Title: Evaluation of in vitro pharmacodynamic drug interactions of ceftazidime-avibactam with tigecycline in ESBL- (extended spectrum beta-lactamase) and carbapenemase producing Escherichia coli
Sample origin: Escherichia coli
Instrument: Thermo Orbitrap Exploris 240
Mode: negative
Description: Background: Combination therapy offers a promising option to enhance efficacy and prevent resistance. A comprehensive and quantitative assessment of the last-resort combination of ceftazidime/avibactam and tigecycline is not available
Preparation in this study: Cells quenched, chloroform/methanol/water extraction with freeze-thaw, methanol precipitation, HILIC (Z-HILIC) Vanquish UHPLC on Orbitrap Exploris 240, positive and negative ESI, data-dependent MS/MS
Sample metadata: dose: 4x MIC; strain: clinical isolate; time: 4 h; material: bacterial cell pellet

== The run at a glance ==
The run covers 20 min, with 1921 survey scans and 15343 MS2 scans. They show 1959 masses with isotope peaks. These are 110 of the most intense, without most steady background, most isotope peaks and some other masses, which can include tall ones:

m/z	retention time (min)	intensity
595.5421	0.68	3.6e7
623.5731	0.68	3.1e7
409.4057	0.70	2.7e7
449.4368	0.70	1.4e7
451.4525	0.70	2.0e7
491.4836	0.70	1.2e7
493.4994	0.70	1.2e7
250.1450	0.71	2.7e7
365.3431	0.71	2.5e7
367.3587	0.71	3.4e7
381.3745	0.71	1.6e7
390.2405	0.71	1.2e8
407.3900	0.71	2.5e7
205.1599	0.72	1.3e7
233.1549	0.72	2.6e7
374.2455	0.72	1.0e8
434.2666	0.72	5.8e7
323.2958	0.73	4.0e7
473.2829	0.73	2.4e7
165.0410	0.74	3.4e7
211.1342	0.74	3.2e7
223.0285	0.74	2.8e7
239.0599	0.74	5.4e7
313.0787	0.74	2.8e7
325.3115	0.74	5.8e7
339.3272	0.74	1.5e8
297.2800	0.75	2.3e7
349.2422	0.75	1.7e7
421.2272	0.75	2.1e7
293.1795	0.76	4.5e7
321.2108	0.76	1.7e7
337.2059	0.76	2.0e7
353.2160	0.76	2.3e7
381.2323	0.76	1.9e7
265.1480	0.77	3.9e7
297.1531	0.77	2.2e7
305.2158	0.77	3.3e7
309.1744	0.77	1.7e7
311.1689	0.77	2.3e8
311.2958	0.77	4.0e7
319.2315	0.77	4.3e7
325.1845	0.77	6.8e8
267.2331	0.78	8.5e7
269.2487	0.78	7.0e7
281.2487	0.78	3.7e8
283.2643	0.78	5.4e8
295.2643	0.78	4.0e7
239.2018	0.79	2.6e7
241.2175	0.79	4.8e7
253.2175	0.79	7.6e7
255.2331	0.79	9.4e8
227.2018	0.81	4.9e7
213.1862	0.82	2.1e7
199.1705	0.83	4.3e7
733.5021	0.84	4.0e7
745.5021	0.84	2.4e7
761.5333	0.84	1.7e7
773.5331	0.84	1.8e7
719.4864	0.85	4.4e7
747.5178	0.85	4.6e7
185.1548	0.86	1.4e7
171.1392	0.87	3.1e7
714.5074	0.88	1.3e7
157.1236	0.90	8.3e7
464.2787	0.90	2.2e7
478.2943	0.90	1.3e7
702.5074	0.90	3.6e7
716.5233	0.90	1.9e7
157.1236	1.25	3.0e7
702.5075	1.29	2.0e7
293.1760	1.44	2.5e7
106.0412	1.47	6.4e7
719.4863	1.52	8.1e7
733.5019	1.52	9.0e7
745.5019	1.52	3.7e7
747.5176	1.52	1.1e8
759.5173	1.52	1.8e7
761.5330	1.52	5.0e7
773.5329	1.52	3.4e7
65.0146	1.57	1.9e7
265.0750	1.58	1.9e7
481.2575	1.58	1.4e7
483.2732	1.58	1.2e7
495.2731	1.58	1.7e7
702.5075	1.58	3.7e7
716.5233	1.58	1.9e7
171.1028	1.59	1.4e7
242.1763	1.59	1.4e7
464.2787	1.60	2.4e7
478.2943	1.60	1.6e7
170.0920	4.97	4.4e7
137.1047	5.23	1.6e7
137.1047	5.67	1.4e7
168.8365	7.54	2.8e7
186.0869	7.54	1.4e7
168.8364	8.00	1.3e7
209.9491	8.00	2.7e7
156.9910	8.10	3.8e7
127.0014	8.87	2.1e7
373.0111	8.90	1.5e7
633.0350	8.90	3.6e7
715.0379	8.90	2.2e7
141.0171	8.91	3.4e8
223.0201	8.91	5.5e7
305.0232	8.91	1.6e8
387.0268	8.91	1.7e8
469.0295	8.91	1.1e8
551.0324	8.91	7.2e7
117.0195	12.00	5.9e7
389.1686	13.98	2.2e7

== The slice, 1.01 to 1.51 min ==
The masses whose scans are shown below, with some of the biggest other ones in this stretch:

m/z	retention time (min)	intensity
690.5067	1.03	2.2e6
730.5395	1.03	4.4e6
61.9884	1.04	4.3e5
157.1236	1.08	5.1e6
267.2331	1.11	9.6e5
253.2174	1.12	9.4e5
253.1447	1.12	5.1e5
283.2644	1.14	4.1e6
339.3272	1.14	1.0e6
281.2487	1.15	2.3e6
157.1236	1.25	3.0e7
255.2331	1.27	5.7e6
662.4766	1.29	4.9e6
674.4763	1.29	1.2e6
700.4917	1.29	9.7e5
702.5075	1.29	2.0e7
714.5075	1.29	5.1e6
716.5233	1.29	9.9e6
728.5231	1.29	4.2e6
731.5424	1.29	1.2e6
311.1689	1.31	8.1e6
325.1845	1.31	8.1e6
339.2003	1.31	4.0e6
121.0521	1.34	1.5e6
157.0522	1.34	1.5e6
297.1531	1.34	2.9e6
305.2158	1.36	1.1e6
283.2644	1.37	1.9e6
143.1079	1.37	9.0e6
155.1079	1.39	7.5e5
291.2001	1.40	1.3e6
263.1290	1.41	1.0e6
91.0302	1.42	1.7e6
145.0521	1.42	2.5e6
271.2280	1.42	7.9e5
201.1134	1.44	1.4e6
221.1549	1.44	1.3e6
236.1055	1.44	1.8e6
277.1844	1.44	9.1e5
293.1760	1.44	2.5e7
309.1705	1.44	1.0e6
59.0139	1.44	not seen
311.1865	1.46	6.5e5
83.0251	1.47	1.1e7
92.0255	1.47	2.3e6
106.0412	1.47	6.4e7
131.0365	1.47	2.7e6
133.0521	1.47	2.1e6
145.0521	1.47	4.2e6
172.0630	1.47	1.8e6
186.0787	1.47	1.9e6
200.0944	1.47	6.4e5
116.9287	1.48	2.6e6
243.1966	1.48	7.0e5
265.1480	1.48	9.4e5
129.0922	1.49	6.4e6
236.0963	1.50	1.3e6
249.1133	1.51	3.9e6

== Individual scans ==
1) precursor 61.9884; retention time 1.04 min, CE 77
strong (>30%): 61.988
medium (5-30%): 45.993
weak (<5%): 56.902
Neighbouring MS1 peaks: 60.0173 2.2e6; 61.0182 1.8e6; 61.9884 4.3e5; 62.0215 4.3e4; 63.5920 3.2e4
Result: The ion is NO3-. Possibly formed in the source.

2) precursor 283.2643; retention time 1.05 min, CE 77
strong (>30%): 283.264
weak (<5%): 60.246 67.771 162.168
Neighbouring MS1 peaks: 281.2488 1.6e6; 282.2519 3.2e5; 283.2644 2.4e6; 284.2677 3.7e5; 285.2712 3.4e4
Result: The ion is C18H35O2-. A better scan would help confirm this.

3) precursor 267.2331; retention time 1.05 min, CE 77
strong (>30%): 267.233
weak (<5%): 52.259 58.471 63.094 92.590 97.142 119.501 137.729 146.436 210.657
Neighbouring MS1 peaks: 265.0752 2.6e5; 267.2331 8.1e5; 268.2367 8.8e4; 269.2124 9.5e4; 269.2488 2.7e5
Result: The ion is C17H31O2-. A better scan would help confirm this.

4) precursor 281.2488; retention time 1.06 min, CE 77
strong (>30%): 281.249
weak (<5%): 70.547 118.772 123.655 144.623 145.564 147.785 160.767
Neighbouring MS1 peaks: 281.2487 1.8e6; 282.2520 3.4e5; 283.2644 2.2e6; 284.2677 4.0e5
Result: The ion is C18H33O2-. A better scan would help confirm this.

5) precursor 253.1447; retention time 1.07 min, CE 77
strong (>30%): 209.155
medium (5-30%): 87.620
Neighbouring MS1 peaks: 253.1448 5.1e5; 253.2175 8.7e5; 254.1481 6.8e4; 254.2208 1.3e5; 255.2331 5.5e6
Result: Likely formula C14H22O4 ([M-H]-, ion C14H21O4-). A better scan would help confirm this. The spectrum may be mixed.
Peak formulas, by exact mass: 209.155 C13H21O2- loss of CO2
Possible structures for C14H22O4 [M-H]- (probability): 0.32 C=C1C(=O)OC(CCCCCCCC)C1C(=O)O | 0.05 4-methyl-2-octyl-5-oxo-2H-furan-3-carboxylic acid, CCCCCCCCC1OC(=O)C(C)=C1C(=O)O | 0.63 other

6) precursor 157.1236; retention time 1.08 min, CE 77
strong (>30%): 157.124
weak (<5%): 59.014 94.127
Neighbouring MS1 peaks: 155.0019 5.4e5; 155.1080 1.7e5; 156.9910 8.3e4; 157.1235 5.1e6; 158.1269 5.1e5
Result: Likely formula C9H18O2 ([M-H]-, ion C9H17O2-).
Peak formulas, by exact mass: 59.014 C2H3O2- loss of C7H14 | 157.124 C9H17O2- (precursor)

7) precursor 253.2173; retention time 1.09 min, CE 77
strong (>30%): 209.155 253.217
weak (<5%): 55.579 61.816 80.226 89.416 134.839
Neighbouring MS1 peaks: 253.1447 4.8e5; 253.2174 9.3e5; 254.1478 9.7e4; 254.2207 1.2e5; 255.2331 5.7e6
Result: Likely formula C16H30O2 ([M-H]-, ion C16H29O2-). A better scan would help confirm this.
Peak formulas, by exact mass: 209.155 C13H21O2- loss of C3H8 | 253.217 C16H29O2- (precursor)

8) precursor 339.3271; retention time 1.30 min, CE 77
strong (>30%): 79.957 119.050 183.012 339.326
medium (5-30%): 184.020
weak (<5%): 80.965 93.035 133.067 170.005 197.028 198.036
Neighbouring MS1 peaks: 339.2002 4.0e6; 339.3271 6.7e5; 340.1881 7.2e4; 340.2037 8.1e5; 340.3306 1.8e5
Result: Ion formula probably C22H43O2-. The spectrum may be mixed.

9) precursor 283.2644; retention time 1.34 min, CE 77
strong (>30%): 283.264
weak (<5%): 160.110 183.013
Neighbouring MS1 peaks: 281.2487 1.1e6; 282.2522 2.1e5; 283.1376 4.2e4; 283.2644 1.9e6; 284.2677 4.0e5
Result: The ion is C18H35O2-. A better scan would help confirm this.

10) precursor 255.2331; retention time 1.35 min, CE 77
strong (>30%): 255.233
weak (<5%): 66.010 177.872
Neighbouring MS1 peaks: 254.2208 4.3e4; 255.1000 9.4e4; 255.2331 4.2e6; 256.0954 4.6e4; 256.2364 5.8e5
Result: Ion formula probably C16H31O2-. A better scan would help confirm this.

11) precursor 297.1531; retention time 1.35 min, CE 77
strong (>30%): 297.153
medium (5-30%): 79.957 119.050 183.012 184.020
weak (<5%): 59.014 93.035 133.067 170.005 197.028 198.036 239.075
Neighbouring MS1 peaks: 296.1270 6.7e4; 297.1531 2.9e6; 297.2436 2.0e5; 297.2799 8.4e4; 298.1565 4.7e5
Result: Tentatively 4-decan-3-ylbenzenesulfonic acid, CCCCCCCC(CC)c1ccc(S(=O)(=O)O)cc1 or a related isomer (C16H26O3S, [M-H]-). Class: Benzene and substituted derivatives.
Peak formulas, by exact mass: 59.014 C2H3O2- | 119.050 C8H7O- loss of C8H18O2S | 183.012 C8H7O3S- loss of C8H18 | 184.020 C8H8O3S-• | 197.028 C9H9O3S- loss of C7H16 | 297.153 C16H25O3S- (precursor)
Possible structures for C16H26O3S [M-H]- (probability): 0.26 4-decan-3-ylbenzenesulfonic acid, CCCCCCCC(CC)c1ccc(S(=O)(=O)O)cc1 | 0.13 4-decan-5-ylbenzenesulfonic acid, CCCCCC(CCCC)c1ccc(S(=O)(=O)O)cc1 | 0.10 C10-LAS, CCCCCCC(CCC)c1ccc(S(=O)(=O)O)cc1 | 0.09 4-decan-2-ylbenzenesulfonic acid, CCCCCCCCC(C)c1ccc(S(=O)(=O)O)cc1 | 0.42 other

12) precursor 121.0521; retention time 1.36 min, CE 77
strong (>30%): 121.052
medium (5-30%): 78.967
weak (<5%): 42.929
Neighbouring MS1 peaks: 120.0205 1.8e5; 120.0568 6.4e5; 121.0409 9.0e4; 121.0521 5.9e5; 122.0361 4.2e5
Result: The ion is C5H5N4-. A better scan would help confirm this.

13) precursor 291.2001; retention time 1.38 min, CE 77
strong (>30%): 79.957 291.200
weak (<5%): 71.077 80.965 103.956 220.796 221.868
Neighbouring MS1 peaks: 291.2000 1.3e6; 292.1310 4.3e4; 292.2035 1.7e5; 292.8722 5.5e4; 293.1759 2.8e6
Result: Ion formula probably C15H31O3S-.
Possible structures for C15H32O3S [M-H]- (probability): 0.46 pentadecane-1-sulfonic acid, CCCCCCCCCCCCCCCS(=O)(=O)O | 0.54 other

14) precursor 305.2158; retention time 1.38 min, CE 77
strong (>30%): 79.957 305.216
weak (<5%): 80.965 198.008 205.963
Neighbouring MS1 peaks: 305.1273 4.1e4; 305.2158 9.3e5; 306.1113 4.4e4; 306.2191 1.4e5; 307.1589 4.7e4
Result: Tentatively 1-Hexadecanesulfonic acid, CCCCCCCCCCCCCCCCS(=O)(=O)O or a related isomer (C16H34O3S, [M-H]-). Class: Organic sulfonic acids and derivatives.

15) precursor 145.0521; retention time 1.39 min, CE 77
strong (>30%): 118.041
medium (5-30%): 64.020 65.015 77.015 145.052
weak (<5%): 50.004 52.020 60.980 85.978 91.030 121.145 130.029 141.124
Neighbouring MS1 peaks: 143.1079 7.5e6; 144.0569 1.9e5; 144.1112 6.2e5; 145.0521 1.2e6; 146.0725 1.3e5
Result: Likely formula C7H6N4 ([M-H]-, ion C7H5N4-). A better scan would help confirm this.
Peak formulas, by exact mass: 50.004 C3N- loss of C4H5N3 | 64.020 C4H2N- loss of C3H3N3 | 65.015 C3HN2- loss of C4H4N2 | 77.015 C4HN2- loss of C3H4N2 | 118.041 C6H4N3- loss of HCN | 145.052 C7H5N4- (precursor)

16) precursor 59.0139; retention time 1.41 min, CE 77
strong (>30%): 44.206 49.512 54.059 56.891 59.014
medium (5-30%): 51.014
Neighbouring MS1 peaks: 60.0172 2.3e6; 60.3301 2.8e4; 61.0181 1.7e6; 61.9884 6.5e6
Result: Likely formula C2H4O2 ([M-H]-, ion C2H3O2-). Much of the strong signal is not assigned to this ion.

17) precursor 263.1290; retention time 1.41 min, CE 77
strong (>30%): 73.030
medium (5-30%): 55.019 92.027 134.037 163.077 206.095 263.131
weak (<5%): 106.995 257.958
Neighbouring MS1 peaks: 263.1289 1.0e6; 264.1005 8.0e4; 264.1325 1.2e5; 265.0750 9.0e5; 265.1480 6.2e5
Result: Likely formula C15H20O4 ([M-H]-, ion C15H19O4-).
Peak formulas, by exact mass: 55.019 C3H3O- | 73.030 C3H5O2- loss of C12H14O2 | 163.077 C10H11O2- loss of C5H8O2 | 263.131 C15H19O4- (precursor)

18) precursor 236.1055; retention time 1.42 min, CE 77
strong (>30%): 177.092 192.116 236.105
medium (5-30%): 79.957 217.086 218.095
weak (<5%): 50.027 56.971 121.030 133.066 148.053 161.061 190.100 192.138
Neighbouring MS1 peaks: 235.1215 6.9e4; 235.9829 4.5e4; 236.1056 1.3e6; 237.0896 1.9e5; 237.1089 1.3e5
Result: Ranked ion formulas (unconfirmed): C9H19NO4P- 0.20. Mass differences fit H2O to 218.095, CO2 to 192.116.

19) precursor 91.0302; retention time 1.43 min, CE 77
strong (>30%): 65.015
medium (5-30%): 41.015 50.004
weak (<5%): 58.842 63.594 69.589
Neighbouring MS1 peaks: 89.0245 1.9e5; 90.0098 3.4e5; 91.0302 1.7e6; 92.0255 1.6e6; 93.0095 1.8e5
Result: Likely formula C5H4N2 ([M-H]-, ion C5H3N2-).
Peak formulas, by exact mass: 50.004 C3N- loss of C2H3N | 65.015 C3HN2- loss of C2H2

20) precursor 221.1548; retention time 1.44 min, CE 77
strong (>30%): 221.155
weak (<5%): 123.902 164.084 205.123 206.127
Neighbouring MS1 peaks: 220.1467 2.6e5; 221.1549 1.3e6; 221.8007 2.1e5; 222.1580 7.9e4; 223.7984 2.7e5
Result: The ion is C14H21O2-. Possibly formed in the source.

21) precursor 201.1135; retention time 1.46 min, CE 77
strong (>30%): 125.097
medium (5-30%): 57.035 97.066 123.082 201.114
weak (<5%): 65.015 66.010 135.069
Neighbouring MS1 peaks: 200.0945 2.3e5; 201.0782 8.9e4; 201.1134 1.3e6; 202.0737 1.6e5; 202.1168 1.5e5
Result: The ion is C10H17O4-.
Peak formulas, by exact mass: 57.035 C3H5O- loss of C7H12O3 | 97.066 C6H9O- loss of C4H8O3 | 123.082 C8H11O- loss of C2H6O3 | 125.097 C8H13O- loss of C2H4O3 | 201.114 C10H17O4- (precursor)

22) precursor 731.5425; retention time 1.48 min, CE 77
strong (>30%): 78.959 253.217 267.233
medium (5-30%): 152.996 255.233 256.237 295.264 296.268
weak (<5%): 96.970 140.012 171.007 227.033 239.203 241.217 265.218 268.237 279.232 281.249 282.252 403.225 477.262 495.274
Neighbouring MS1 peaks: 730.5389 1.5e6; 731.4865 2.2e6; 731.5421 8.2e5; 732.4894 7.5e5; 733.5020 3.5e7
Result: Lipid PE 35:1 (C40H78NO8P, [M-H]-); chains and positions are not fixed. What was isolated is the M+1 isotope of that ion. The spectrum may be mixed.

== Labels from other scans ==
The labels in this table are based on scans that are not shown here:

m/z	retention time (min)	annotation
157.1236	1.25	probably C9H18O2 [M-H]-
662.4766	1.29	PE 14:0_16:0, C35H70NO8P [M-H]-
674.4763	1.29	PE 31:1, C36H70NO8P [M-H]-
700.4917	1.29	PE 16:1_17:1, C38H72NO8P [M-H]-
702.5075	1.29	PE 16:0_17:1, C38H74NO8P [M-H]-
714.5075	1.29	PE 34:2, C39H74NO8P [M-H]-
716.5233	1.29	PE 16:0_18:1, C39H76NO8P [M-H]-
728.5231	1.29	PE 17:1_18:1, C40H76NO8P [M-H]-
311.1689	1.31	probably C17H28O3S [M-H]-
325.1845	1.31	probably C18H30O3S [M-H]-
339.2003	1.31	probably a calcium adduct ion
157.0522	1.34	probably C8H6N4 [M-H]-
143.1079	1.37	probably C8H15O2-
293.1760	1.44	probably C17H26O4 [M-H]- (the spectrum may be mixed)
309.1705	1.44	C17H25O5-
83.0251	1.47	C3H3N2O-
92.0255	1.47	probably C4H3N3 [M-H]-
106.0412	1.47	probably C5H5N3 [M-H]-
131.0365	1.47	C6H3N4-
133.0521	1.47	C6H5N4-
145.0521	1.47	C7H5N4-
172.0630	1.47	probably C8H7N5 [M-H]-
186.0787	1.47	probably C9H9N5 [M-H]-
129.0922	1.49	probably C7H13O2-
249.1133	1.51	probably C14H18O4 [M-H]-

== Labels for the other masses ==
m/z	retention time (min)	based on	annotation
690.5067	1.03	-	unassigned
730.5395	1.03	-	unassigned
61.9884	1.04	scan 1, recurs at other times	probably NO3- (perhaps background, or a peak's tail)
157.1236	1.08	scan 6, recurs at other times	probably C9H18O2 [M-H]- (perhaps background, or a peak's tail)
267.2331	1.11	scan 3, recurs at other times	probably C17H31O2- (perhaps background, or a peak's tail)
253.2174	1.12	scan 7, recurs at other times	probably C16H30O2 [M-H]- (perhaps background, or a peak's tail)
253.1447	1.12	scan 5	probably C14H22O4 [M-H]- (the spectrum may be mixed)
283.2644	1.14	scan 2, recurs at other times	probably C18H35O2- (perhaps background, or a peak's tail)
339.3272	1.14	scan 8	tentatively C22H43O2- (the spectrum may be mixed)
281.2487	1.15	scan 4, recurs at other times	probably C18H33O2- (perhaps background, or a peak's tail)
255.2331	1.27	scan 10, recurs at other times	tentatively C16H31O2- (perhaps background, or a peak's tail)
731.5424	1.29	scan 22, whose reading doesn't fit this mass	unassigned
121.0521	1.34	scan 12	probably C5H5N4-
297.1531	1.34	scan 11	tentatively 4-decan-3-ylbenzenesulfonic acid or an isomer, C16H26O3S [M-H]-, usually a lab contaminant
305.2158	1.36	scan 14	tentatively 1-Hexadecanesulfonic acid or an isomer, C16H34O3S [M-H]-, usually a lab contaminant
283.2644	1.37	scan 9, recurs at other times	probably C18H35O2- (perhaps background, or a peak's tail)
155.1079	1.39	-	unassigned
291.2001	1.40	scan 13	tentatively C15H31O3S-
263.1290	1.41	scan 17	probably C15H20O4 [M-H]-
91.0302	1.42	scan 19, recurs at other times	probably C5H4N2 [M-H]- (perhaps background, or a peak's tail)
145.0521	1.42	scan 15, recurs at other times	probably C7H6N4 [M-H]- (perhaps background, or a peak's tail)
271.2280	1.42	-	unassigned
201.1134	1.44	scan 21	C10H17O4-
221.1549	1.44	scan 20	probably C14H21O2-
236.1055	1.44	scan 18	unassigned
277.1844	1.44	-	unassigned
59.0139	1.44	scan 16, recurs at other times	probably C2H4O2 [M-H]- (the spectrum may be mixed) (not in the survey scan, so doubtful) (perhaps background, or a peak's tail)
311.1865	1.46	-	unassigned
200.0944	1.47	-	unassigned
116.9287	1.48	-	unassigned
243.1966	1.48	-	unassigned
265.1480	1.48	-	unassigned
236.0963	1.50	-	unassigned